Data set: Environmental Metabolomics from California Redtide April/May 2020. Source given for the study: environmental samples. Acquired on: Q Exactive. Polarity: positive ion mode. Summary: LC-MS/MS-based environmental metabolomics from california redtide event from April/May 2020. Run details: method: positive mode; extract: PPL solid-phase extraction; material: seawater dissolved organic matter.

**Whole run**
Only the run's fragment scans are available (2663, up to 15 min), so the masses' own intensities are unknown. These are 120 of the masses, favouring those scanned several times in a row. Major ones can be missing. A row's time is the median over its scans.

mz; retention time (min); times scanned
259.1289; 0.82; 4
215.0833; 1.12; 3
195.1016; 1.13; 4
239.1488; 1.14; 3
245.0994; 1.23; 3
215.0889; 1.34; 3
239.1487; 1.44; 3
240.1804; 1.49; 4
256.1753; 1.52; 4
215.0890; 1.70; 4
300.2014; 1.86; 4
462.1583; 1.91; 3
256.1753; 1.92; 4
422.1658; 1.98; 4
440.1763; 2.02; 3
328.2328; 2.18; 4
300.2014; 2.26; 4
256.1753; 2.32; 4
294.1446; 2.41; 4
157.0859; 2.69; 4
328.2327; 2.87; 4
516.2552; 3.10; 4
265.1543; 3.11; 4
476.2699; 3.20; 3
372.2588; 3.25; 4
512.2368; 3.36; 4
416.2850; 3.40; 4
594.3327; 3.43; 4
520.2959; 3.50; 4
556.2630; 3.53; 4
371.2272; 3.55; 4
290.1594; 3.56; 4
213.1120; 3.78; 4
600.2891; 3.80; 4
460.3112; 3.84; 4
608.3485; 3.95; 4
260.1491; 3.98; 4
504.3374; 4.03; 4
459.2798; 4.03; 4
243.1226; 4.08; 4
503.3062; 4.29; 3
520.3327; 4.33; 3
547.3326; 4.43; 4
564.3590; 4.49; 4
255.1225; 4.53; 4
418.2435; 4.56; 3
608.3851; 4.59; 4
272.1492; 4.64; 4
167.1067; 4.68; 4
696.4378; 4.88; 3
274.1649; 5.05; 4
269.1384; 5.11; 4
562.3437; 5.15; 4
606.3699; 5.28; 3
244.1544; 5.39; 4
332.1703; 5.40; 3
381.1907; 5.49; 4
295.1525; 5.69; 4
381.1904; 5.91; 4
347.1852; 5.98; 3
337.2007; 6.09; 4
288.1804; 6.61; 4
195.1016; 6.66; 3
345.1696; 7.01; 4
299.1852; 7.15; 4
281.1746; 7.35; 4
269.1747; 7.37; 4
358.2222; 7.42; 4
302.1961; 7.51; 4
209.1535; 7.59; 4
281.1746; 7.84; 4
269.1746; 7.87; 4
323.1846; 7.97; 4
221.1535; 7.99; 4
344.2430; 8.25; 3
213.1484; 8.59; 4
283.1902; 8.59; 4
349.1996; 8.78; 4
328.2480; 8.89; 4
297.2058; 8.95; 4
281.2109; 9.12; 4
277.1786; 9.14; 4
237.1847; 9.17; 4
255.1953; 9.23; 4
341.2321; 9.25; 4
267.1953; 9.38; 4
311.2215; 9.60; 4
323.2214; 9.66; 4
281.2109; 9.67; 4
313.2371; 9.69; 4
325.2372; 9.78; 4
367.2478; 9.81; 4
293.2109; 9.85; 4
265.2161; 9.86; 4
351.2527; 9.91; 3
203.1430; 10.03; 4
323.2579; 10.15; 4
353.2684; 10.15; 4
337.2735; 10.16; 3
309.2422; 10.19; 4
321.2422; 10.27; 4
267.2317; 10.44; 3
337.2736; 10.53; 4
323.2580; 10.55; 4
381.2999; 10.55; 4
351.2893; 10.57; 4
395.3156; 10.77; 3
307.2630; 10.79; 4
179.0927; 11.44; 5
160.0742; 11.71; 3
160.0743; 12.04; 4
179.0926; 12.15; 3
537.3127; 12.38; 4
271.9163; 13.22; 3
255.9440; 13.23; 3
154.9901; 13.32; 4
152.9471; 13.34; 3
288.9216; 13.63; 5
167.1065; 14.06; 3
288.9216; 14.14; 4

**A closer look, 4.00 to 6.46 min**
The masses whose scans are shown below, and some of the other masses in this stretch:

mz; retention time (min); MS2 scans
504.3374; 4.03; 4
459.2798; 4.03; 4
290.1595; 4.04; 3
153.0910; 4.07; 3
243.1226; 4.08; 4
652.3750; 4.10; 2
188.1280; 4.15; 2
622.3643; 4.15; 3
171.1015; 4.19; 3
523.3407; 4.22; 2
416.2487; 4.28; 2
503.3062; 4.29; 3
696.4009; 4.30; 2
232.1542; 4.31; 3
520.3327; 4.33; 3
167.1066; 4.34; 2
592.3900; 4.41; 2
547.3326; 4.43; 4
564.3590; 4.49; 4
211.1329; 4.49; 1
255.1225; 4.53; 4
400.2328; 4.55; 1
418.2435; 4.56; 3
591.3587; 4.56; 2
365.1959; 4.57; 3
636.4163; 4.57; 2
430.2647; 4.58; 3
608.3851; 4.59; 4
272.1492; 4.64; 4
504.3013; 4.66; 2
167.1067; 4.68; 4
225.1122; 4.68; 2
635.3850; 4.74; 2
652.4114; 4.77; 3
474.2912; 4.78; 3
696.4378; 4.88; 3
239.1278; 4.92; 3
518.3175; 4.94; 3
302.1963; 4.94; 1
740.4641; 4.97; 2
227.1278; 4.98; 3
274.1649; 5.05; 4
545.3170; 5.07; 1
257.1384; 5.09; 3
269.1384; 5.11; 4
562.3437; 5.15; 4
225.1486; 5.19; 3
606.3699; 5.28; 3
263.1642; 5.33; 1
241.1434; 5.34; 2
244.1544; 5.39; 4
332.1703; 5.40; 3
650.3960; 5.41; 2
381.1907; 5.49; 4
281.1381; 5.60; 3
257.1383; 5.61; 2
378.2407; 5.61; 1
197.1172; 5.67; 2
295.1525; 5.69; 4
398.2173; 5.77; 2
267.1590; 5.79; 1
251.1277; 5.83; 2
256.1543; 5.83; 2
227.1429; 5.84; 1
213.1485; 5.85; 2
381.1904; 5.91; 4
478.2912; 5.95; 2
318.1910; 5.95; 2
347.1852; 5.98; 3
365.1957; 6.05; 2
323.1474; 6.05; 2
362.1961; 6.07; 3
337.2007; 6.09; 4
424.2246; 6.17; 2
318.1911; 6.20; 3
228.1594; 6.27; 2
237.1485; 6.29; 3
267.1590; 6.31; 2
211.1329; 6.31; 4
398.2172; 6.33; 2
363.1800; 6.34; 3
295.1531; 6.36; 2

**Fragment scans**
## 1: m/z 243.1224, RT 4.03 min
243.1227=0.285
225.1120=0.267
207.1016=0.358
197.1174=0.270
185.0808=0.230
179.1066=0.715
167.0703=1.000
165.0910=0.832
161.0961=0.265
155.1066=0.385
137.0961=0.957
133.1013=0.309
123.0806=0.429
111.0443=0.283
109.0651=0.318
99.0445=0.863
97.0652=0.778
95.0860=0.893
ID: Composition C12H19O5+; not identified further. A better scan would help confirm this.
Peaks:
95.0860 C7H11+
97.0652 C6H9O+
99.0445 C5H7O2+
109.0651 C7H9O+
111.0443 C6H7O2+
155.1066 C9H15O2+ (C3H4O3 lost)
161.0961 C11H13O+
165.0910 C10H13O2+ (C2H6O3 lost)
167.0703 C9H11O3+ (C3H8O2 lost)
179.1066 C11H15O2+ (CH2O2 + H2O lost)
185.0808 C9H13O4+ (C3H6O lost)
197.1174 C11H17O3+ (CH2O2 lost)
207.1016 C12H15O3+ (2 H2O lost)
225.1120 C12H17O4+ (H2O lost)
243.1227 C12H19O5+ (precursor)

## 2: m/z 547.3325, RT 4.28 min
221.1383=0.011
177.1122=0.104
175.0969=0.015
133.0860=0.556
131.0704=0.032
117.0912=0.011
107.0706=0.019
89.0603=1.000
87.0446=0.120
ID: Likely dodecaethylene glycol, OCCOCCOCCOCCOCCOCCOCCOCCOCCOCCOCCOCCO (C24H50O13, [M+H]+).
Peaks:
87.0446 C4H7O2+
89.0603 C4H9O2+
177.1122 C8H17O4+
Candidates for C24H50O13 [M+H]+, with the chance of each:
dodecaethylene glycol, OCCOCCOCCOCCOCCOCCOCCOCCOCCOCCOCCOCCO, p=0.84
something else, p=0.16

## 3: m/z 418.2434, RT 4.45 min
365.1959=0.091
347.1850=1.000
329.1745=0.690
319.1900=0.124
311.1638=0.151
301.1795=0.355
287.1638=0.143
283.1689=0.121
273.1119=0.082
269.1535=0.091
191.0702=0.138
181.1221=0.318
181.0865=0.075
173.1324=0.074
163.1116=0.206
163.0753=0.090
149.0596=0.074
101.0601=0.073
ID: Ion formula probably C20H36NO8+.

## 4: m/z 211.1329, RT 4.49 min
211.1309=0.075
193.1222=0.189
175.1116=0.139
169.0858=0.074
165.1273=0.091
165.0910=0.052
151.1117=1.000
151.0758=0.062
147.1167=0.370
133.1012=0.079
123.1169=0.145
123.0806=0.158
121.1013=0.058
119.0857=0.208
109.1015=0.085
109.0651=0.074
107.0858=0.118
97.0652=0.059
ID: Ion C12H19O3+, likely [M+H]+ of C12H18O3; structure open.
Peaks:
97.0652 C6H9O+
107.0858 C8H11+
109.0651 C7H9O+
109.1015 C8H13+
119.0857 C9H11+ (C3H8O3 lost)
123.1169 C9H15+ (C3H4O3 lost)
147.1167 C11H15+ (CH2O2 + H2O lost)
151.0758 C9H11O2+ (C3H8O lost)
151.1117 C10H15O+ (C2H4O2 lost)
165.0910 C10H13O2+ (C2H6O lost)
165.1273 C11H17O+ (CH2O2 lost)
169.0858 C9H13O3+ (C3H6 lost)
175.1116 C12H15O+ (2 H2O lost)
193.1222 C12H17O2+ (H2O lost)

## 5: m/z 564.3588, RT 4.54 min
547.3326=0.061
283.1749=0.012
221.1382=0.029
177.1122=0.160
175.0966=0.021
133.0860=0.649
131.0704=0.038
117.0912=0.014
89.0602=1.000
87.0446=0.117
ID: This mass peaks at the same time as that of scan 2, and the two masses fit one molecule, C24H50O13, as [M+H]+ there and [M+NH4]+ here. [M+NH4]+ of dodecaethylene glycol (C24H50O13); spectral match. OCCOCCOCCOCCOCCOCCOCCOCCOCCOCCOCCOCCO.
Peaks:
87.0446 C4H7O2+
89.0602 C4H9O2+
117.0912 C6H13O2+
131.0704 C6H11O3+
175.0966 C8H15O4+
177.1122 C8H17O4+
221.1382 C10H21O5+
547.3326 C24H51O13+ (NH3 lost)

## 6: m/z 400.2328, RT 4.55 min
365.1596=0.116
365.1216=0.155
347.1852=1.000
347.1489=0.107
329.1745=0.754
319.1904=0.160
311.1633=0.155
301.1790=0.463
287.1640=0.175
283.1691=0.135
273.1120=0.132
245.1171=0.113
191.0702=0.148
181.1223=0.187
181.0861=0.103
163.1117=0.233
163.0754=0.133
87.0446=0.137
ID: Ion C20H34NO7+, likely [M+NH4]+ of C20H30O7; structure open.

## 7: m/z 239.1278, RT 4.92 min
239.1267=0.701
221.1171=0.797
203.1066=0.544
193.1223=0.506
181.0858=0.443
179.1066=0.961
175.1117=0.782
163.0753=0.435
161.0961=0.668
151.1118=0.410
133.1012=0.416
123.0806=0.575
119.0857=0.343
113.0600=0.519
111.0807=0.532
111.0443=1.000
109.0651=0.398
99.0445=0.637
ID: Losses from the precursor: H2O to 221.1171, 2 H2O to 203.1066, C2H4O2 to 179.1066, CH2O2 + H2O to 175.1117. Small ions: 151.1118 C10H15O+, 119.0857 C9H11+, 113.0600 C6H9O2+, 111.0807 C7H11O+, 111.0443 C6H7O2+, 109.0651 C7H9O+, 99.0445 C5H7O2+. No formula scored well. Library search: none.

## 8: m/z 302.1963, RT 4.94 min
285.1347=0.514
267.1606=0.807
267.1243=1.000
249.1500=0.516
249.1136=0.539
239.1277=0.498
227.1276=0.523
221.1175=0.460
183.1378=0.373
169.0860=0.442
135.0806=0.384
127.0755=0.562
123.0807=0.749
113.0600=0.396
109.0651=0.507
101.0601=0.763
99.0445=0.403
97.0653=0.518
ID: Ion C15H28NO5+, likely [M+NH4]+ of C15H24O5; structure open.
Peaks:
97.0653 C6H9O+
99.0445 C5H7O2+
101.0601 C5H9O2+
109.0651 C7H9O+
113.0600 C6H9O2+
127.0755 C7H11O2+
169.0860 C9H13O3+
183.1378 C11H19O2+
221.1175 C13H17O3+
227.1276 C12H19O4+ (C3H9NO lost)
239.1277 C13H19O4+
249.1500 C15H21O3+ (2 H2O + NH3 lost)
267.1606 C15H23O4+ (H2O + NH3 lost)

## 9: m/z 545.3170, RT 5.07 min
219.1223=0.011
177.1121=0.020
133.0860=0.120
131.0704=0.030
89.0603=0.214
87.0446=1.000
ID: Ion formula probably C24H49O13+.
Peaks:
87.0446 C4H7O2+
89.0603 C4H9O2+

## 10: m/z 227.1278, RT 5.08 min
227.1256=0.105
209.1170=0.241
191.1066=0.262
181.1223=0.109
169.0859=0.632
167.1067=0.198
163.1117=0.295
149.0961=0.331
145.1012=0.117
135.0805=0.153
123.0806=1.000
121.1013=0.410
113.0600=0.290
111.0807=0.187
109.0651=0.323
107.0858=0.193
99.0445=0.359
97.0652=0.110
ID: Ion C12H19O4+, likely [M+H]+ of C12H18O4; structure open.
Peaks:
97.0652 C6H9O+
99.0445 C5H7O2+
107.0858 C8H11+
109.0651 C7H9O+
111.0807 C7H11O+
113.0600 C6H9O2+
145.1012 C11H13+
163.1117 C11H15O+ (CH2O2 + H2O lost)
167.1067 C10H15O2+ (C2H4O2 lost)
169.0859 C9H13O3+ (C3H6O lost)
181.1223 C11H17O2+ (CH2O2 lost)
191.1066 C12H15O2+ (2 H2O lost)
209.1170 C12H17O3+ (H2O lost)

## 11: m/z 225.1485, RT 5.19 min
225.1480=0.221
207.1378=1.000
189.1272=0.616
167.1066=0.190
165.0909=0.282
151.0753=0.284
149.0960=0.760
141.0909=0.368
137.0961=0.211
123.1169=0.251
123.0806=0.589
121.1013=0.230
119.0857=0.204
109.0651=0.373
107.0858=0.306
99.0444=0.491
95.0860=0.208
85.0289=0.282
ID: Ion C13H21O3+, likely [M+H]+ of C13H20O3; structure open.
Peaks:
85.0289 C4H5O2+
95.0860 C7H11+
99.0444 C5H7O2+
107.0858 C8H11+
109.0651 C7H9O+
119.0857 C9H11+
123.1169 C9H15+
141.0909 C8H13O2+ (C5H8O lost)
151.0753 C9H11O2+ (C4H10O lost)
165.0909 C10H13O2+ (C3H8O lost)
167.1066 C10H15O2+ (C3H6O lost)
189.1272 C13H17O+ (2 H2O lost)
207.1378 C13H19O2+ (H2O lost)
225.1480 C13H21O3+ (precursor)

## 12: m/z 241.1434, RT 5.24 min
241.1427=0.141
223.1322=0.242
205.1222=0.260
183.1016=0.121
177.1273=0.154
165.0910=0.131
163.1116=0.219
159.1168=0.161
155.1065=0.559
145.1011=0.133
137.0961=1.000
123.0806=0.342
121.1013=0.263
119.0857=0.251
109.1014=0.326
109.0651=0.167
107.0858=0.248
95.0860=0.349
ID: Ion C13H21O4+, likely [M+H]+ of C13H20O4; structure open.
Peaks:
95.0860 C7H11+
107.0858 C8H11+
109.0651 C7H9O+
109.1014 C8H13+
119.0857 C9H11+
145.1011 C11H13+
155.1065 C9H15O2+ (C4H6O2 lost)
159.1168 C12H15+
163.1116 C11H15O+ (C2H6O3 lost)
165.0910 C10H13O2+ (C3H8O2 lost)
177.1273 C12H17O+ (CH2O2 + H2O lost)
183.1016 C10H15O3+ (C3H6O lost)
205.1222 C13H17O2+ (2 H2O lost)
241.1427 C13H21O4+ (precursor)

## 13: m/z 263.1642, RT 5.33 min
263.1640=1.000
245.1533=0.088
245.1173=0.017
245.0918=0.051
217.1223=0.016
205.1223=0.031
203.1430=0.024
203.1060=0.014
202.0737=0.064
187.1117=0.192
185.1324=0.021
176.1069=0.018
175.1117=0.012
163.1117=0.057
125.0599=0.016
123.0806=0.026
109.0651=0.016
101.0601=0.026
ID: Ion C16H23O3+, likely [M+H]+ of C16H22O3; structure open.
Peaks:
101.0601 C5H9O2+
109.0651 C7H9O+
125.0599 C7H9O2+
163.1117 C11H15O+
175.1117 C12H15O+ (C4H8O2 lost)
185.1324 C14H17+ (C2H6O3 lost)
187.1117 C13H15O+ (C3H8O2 lost)
203.1430 C14H19O+ (C2H4O2 lost)
205.1223 C13H17O2+ (C3H6O lost)
217.1223 C14H17O2+ (C2H6O lost)
263.1640 C16H23O3+ (precursor)

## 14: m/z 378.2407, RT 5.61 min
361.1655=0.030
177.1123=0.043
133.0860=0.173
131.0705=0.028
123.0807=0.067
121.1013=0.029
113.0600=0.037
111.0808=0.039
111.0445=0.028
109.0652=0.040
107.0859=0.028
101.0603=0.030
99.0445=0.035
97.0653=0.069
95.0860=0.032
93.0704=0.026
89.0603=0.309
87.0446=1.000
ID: Small ions: 97.0653 C6H9O+, 89.0603 C4H9O2+, 87.0446 C4H7O2+. Possible markers: 89.0603 (polyethylene glycol unit). Formula candidates: C18H37NO5P+ 0.26. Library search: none.

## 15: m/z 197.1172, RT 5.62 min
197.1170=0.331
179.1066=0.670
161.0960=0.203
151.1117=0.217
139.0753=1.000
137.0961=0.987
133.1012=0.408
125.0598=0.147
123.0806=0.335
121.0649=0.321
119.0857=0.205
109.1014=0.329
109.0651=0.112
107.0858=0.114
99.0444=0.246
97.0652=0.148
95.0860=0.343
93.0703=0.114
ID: Ion C11H17O3+, likely [M+H]+ of C11H16O3; structure open.
Peaks:
93.0703 C7H9+
95.0860 C7H11+
97.0652 C6H9O+
99.0444 C5H7O2+ (C6H10O lost)
107.0858 C8H11+ (C3H6O3 lost)
109.0651 C7H9O+ (C4H8O2 lost)
109.1014 C8H13+ (C3H4O3 lost)
119.0857 C9H11+ (C2H6O3 lost)
121.0649 C8H9O+ (C3H8O2 lost)
125.0598 C7H9O2+ (C4H8O lost)
139.0753 C8H11O2+ (C3H6O lost)
151.1117 C10H15O+ (CH2O2 lost)
161.0960 C11H13O+ (2 H2O lost)
179.1066 C11H15O2+ (H2O lost)
197.1170 C11H17O3+ (precursor)
Candidates for C11H16O3 [M+H]+, with the chance of each:
Loliolide, CC1(C)CC(O)CC2(C)OC(=O)C=C12, p=0.15
something else, p=0.85

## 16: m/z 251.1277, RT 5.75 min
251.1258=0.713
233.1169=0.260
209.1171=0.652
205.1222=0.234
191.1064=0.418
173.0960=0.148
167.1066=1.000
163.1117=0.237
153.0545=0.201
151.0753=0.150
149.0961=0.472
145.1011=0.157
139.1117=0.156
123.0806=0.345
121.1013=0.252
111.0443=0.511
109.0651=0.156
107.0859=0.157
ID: Losses from the precursor: H2O to 233.1169, C2H2O to 209.1171, CH2O2 to 205.1222, C2H4O2 to 191.1064. Small ions: 139.1117 C9H15O+, 111.0443 C6H7O2+, 109.0651 C7H9O+, 107.0859 C8H11+. No formula scored well. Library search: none.

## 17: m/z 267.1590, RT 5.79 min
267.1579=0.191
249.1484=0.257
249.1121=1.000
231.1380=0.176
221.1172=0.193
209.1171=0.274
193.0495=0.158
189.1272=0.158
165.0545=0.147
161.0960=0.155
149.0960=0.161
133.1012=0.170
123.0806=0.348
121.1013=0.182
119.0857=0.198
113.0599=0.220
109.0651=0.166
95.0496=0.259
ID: Composition C15H23O4+; not identified further.
Peaks:
95.0496 C6H7O+
109.0651 C7H9O+
113.0599 C6H9O2+
119.0857 C9H11+
161.0960 C11H13O+
165.0545 C9H9O3+
189.1272 C13H17O+ (C2H6O3 lost)
209.1171 C12H17O3+ (C3H6O lost)
221.1172 C13H17O3+ (C2H6O lost)
231.1380 C15H19O2+ (2 H2O lost)
249.1484 C15H21O3+ (H2O lost)
267.1579 C15H23O4+ (precursor)
Candidates, with the chance of each:
CC1=COC2OC3(C)CCC4C(C)CCC1C24OO3 as [M+H]+, p=0.06
Dihydroartemisinin, CC1CCC2C(C)C(O)OC3OC4(C)CCC1C32OO4 as [M+H-H2O]+, p=0.06
something else, p=0.88

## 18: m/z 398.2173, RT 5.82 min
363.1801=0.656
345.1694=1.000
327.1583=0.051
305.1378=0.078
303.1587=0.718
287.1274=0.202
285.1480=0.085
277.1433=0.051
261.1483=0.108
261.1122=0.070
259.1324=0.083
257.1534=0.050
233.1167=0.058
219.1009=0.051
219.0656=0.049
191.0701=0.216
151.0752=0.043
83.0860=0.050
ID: Ion C20H32NO7+, likely [M+NH4]+ of C20H28O7; structure open.

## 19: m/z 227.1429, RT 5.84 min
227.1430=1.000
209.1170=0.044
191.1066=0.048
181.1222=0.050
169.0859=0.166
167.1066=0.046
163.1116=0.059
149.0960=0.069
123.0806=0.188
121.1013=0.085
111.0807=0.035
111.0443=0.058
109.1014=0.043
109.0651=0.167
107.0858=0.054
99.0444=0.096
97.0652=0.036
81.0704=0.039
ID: Ion C16H19O+, likely [M+H]+ of C16H18O; structure open.
Peaks:
81.0704 C6H9+
97.0652 C6H9O+
107.0858 C8H11+
109.0651 C7H9O+
109.1014 C8H13+
111.0807 C7H11O+
163.1116 C11H15O+ (C5H4 lost)
227.1430 C16H19O+ (precursor)

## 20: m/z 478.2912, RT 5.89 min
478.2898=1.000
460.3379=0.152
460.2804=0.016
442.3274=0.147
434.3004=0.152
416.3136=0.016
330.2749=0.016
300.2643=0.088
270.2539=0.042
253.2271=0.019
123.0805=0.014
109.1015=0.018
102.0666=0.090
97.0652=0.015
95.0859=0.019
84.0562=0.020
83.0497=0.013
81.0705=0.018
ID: Ion formula probably C25H40N3O6+. A better scan would help confirm this.

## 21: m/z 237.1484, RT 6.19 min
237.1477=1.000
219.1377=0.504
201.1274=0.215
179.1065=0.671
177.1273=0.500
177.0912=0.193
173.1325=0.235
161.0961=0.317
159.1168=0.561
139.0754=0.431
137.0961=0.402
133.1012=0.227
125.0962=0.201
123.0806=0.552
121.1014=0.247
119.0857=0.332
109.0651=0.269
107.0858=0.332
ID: Losses from the precursor: H2O to 219.1377, 2 H2O to 201.1274, C2H4O2 to 177.1273, CH2O2 + H2O to 173.1325. Small ions: 173.1325 C13H17+, 159.1168 C12H15+, 125.0962 C8H13O+, 119.0857 C9H11+, 109.0651 C7H9O+, 107.0858 C8H11+. No formula scored well. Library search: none.

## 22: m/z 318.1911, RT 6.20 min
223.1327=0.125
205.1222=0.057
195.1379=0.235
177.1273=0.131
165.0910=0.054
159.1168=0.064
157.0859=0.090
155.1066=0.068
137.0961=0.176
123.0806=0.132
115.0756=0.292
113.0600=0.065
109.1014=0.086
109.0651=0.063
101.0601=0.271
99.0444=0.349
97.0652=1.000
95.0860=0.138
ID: Ion C15H28NO6+, likely [M+NH4]+ of C15H24O6; structure open.
Peaks:
95.0860 C7H11+
97.0652 C6H9O+
99.0444 C5H7O2+
101.0601 C5H9O2+
109.0651 C7H9O+
109.1014 C8H13+
113.0600 C6H9O2+
115.0756 C6H11O2+
155.1066 C9H15O2+
157.0859 C8H13O3+
159.1168 C12H15+
165.0910 C10H13O2+
177.1273 C12H17O+
195.1379 C12H19O2+
205.1222 C13H17O2+
223.1327 C13H19O3+
Candidates for C15H24O6 [M+NH4]+, with the chance of each:
CC=COC1C(C2COC(C)(C)O2)OC2OC(C)(C)OC21, p=0.10
something else, p=0.90

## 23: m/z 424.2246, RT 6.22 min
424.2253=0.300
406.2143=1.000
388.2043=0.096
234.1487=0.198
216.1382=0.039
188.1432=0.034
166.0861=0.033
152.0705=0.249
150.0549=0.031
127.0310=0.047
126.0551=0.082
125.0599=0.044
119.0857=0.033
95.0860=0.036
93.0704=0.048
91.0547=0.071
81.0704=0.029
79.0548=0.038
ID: Ion C23H35ClNO4+, likely [M+H]+ of C23H34ClNO4; structure open.

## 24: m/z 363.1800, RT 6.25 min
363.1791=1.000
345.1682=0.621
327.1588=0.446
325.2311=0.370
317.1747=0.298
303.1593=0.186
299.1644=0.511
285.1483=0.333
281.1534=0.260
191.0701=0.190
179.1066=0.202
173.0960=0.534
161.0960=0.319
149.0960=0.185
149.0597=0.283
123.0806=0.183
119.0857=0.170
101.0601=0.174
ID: Losses from the precursor: CH2O2 to 317.1747, C2H4O2 to 303.1593, CH2O2 + H2O to 299.1644. Small ions: 119.0857 C9H11+, 101.0601 C5H9O2+. No formula scored well. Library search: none.

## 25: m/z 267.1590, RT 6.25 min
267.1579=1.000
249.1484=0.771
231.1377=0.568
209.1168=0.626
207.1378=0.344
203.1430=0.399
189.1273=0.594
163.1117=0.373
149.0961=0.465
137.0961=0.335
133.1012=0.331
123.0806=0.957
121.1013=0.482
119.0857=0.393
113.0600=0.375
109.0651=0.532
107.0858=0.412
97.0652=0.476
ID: Losses from the precursor: H2O to 249.1484, 2 H2O to 231.1377, C2H4O2 to 207.1378, CH2O2 + H2O to 203.1430. Small ions: 119.0857 C9H11+, 113.0600 C6H9O2+, 109.0651 C7H9O+, 107.0858 C8H11+, 97.0652 C6H9O+. No formula scored well. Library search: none.

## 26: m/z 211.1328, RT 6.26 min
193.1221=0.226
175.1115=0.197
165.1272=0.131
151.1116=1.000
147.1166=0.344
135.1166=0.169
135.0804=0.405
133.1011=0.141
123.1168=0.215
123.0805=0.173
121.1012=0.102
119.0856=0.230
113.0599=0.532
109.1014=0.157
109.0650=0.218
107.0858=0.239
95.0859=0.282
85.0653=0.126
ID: Ion C12H19O3+, likely [M+H]+ of C12H18O3; structure open.
Peaks:
85.0653 C5H9O+
95.0859 C7H11+
107.0858 C8H11+
109.0650 C7H9O+
109.1014 C8H13+
113.0599 C6H9O2+ (C6H10O lost)
119.0856 C9H11+ (C3H8O3 lost)
123.1168 C9H15+ (C3H4O3 lost)
147.1166 C11H15+ (CH2O2 + H2O lost)
151.1116 C10H15O+ (C2H4O2 lost)
165.1272 C11H17O+ (CH2O2 lost)
175.1115 C12H15O+ (2 H2O lost)
193.1221 C12H17O2+ (H2O lost)

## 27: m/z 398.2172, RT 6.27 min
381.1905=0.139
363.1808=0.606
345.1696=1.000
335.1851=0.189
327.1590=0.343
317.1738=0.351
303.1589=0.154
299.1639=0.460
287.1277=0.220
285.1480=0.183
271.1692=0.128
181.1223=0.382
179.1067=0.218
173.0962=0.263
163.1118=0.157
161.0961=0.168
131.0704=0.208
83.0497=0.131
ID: Ion C20H32NO7+, likely [M+NH4]+ of C20H28O7; structure open.

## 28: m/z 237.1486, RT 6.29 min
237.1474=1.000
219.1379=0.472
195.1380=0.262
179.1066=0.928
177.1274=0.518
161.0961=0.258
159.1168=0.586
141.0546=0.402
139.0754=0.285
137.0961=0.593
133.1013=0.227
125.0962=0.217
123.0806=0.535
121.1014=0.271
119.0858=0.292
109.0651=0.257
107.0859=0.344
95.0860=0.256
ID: Losses from the precursor: H2O to 219.1379, C2H2O to 195.1380, C2H4O2 to 177.1274. Small ions: 159.1168 C12H15+, 141.0546 C7H9O3+, 125.0962 C8H13O+, 119.0858 C9H11+, 109.0651 C7H9O+, 107.0859 C8H11+, 95.0860 C7H11+. No formula scored well. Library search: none.

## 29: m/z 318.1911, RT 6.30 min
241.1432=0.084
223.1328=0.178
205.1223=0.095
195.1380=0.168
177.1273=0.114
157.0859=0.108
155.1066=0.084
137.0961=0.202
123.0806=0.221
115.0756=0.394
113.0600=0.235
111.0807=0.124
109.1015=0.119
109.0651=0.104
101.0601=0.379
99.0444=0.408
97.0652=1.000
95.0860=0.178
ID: Ion C15H28NO6+, likely [M+NH4]+ of C15H24O6; structure open.
Peaks:
95.0860 C7H11+
97.0652 C6H9O+
99.0444 C5H7O2+
101.0601 C5H9O2+
109.0651 C7H9O+
109.1015 C8H13+
111.0807 C7H11O+
113.0600 C6H9O2+
115.0756 C6H11O2+
155.1066 C9H15O2+
157.0859 C8H13O3+
177.1273 C12H17O+
195.1380 C12H19O2+
205.1223 C13H17O2+
223.1328 C13H19O3+
241.1432 C13H21O4+ (C2H7NO2 lost)
Candidates for C15H24O6 [M+NH4]+, with the chance of each:
CC=COC1C(C2COC(C)(C)O2)OC2OC(C)(C)OC21, p=0.10
something else, p=0.90

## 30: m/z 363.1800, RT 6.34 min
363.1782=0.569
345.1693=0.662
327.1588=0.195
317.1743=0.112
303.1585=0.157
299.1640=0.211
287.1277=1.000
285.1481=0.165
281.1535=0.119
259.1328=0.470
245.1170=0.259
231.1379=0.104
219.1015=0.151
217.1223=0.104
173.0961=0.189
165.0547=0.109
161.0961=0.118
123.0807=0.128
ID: Losses from the precursor: CH2O2 + H2O to 299.1640, C5H8O4 to 231.1379, C6H10O4 to 217.1223. Small ions: 173.0961 C12H13O+, 161.0961 C11H13O+. No formula scored well. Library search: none.

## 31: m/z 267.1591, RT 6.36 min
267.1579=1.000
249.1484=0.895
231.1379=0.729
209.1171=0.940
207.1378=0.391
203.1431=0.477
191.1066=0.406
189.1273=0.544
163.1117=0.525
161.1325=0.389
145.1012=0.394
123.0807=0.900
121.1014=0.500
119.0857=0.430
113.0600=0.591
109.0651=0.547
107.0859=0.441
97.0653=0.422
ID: Losses from the precursor: H2O to 249.1484, 2 H2O to 231.1379, C2H4O2 to 207.1378, CH2O2 + H2O to 203.1431. Small ions: 161.1325 C12H17+, 145.1012 C11H13+, 119.0857 C9H11+, 113.0600 C6H9O2+, 109.0651 C7H9O+, 107.0859 C8H11+, 97.0653 C6H9O+. No formula scored well. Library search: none.

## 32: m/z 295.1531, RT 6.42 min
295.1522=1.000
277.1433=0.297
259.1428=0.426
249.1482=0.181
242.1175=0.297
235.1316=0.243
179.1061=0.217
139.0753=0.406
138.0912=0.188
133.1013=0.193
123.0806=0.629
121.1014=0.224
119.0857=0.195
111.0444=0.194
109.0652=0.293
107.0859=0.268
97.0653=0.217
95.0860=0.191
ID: Losses from the precursor: H2O to 277.1433, CH2O2 to 249.1482. Small ions: 119.0857 C9H11+, 111.0444 C6H7O2+, 109.0652 C7H9O+, 107.0859 C8H11+, 97.0653 C6H9O+, 95.0860 C7H11+. No formula scored well. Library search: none.

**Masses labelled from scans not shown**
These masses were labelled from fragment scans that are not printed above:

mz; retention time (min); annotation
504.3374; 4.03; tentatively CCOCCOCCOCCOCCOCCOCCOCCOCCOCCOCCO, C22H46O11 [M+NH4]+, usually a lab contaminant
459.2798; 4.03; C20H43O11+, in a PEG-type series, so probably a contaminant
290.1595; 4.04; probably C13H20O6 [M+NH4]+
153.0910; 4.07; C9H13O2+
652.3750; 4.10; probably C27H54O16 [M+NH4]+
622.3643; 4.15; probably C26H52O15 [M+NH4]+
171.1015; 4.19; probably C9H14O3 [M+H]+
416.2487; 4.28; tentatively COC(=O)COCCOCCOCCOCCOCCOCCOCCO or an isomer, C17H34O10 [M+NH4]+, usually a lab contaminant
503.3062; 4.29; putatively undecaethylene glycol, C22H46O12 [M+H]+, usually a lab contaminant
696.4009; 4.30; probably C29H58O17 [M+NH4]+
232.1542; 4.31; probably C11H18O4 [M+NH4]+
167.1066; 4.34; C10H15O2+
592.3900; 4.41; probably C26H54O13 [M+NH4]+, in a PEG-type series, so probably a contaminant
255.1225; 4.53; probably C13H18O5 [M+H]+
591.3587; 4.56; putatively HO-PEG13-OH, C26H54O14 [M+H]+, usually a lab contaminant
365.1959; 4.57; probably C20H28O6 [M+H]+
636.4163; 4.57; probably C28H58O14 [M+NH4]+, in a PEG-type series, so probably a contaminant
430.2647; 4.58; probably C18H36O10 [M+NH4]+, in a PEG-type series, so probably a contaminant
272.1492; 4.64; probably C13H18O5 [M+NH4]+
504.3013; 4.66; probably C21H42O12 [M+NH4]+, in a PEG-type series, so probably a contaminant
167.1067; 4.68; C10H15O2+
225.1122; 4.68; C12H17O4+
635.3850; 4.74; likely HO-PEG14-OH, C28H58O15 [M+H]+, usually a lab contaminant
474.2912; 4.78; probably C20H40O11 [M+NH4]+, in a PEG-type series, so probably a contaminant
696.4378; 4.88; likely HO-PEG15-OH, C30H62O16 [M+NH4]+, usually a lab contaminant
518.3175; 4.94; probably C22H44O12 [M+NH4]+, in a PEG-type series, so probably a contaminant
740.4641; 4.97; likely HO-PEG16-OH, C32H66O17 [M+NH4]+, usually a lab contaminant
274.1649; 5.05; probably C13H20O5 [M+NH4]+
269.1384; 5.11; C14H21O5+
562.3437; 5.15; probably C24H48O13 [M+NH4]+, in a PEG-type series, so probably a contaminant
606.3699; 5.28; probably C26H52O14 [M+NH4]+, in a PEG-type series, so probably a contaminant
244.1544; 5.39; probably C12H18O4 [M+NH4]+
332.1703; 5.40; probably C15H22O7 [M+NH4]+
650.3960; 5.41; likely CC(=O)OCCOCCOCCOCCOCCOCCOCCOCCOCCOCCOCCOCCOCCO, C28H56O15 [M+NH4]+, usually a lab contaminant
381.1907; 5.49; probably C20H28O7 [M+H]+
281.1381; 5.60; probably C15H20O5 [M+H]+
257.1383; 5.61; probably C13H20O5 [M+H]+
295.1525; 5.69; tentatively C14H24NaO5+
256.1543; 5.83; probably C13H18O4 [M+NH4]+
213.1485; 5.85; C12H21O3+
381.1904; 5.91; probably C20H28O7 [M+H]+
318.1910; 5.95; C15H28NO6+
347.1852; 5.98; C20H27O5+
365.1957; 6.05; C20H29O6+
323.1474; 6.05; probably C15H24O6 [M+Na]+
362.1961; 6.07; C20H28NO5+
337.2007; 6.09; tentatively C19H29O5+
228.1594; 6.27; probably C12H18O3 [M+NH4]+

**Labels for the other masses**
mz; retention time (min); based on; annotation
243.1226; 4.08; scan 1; probably C12H19O5+
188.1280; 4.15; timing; probably [M+NH4]+ of the molecule that gives 171.1015 (C9H14O3)
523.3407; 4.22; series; likely a PEG-type polymer or detergent, one of a series 44.026 Da apart in neutral mass
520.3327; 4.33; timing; probably [M+NH4]+ of the molecule that gives 503.3062 (putatively undecaethylene glycol), usually a lab contaminant
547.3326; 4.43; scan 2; likely dodecaethylene glycol, C24H50O13 [M+H]+, usually a lab contaminant
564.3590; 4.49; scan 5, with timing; probably [M+NH4]+ of the molecule that gives 547.3326 (likely dodecaethylene glycol), usually a lab contaminant
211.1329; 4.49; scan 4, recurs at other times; probably C12H18O3 [M+H]+ (perhaps background, or a peak's tail)
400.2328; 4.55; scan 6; probably C20H30O7 [M+NH4]+
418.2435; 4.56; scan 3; tentatively C20H36NO8+
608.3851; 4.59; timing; probably [M+NH4]+ of the molecule that gives 591.3587 (putatively HO-PEG13-OH), usually a lab contaminant
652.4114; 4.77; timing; probably [M+NH4]+ of the molecule that gives 635.3850 (likely HO-PEG14-OH), usually a lab contaminant
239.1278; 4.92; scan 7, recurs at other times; not assigned (perhaps background, or a peak's tail)
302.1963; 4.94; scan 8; probably C15H24O5 [M+NH4]+
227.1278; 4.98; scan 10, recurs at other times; probably C12H18O4 [M+H]+ (perhaps background, or a peak's tail)
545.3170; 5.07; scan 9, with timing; probably [M+H]+ of the molecule that gives 562.3437 (C24H48O13), in a PEG-type series, so probably a contaminant
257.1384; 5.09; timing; probably [M+H]+ of the molecule that gives 274.1649 (C13H20O5)
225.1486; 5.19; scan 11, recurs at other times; probably C13H20O3 [M+H]+ (perhaps background, or a peak's tail)
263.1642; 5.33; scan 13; probably C16H22O3 [M+H]+
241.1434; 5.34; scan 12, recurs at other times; probably C13H20O4 [M+H]+ (perhaps background, or a peak's tail)
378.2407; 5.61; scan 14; not assigned
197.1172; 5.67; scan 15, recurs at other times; probably C11H16O3 [M+H]+ (perhaps background, or a peak's tail)
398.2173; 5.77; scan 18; probably C20H28O7 [M+NH4]+
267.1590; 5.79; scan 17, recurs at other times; C15H23O4+ (perhaps background, or a peak's tail)
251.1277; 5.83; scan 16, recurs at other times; not assigned (perhaps background, or a peak's tail)
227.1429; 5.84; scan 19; probably C16H18O [M+H]+
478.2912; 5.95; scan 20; tentatively C25H40N3O6+
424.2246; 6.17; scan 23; probably C23H34ClNO4 [M+H]+
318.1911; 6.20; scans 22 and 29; probably C15H24O6 [M+NH4]+
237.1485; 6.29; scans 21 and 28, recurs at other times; not assigned (perhaps background, or a peak's tail)
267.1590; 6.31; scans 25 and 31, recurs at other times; not assigned (perhaps background, or a peak's tail)
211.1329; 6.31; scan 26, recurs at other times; probably C12H18O3 [M+H]+ (perhaps background, or a peak's tail)
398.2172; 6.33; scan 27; probably C20H28O7 [M+NH4]+
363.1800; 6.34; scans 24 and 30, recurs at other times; not assigned (perhaps background, or a peak's tail)
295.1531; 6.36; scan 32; not assigned

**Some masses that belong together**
- At 4.19 min, 2 masses probably come from one molecule, C9H14O3: 171.1015 [M+H]+ and 188.1280 [M+NH4]+.
- At 4.29 min, 2 masses probably come from one molecule, putatively undecaethylene glycol (C22H46O12), usually a lab contaminant: 503.3062 [M+H]+ and 520.3327 [M+NH4]+.
- At 4.43 min, 2 masses probably come from one molecule, likely dodecaethylene glycol (C24H50O13), usually a lab contaminant: 547.3326 [M+H]+ and 564.3590 [M+NH4]+.
- At 4.56 min, 2 masses probably come from one molecule, putatively HO-PEG13-OH (C26H54O14), usually a lab contaminant: 591.3587 [M+H]+ and 608.3851 [M+NH4]+.
- At 4.74 min, 2 masses probably come from one molecule, likely HO-PEG14-OH (C28H58O15), usually a lab contaminant: 635.3850 [M+H]+ and 652.4114 [M+NH4]+.
- At 5.05 min, 2 masses probably come from one molecule, C13H20O5: 274.1649 [M+NH4]+ and 257.1384 [M+H]+.
- At 5.15 min, 2 masses probably come from one molecule, C24H48O13, in a PEG-type series, so probably a contaminant: 562.3437 [M+NH4]+ and 545.3170 [M+H]+.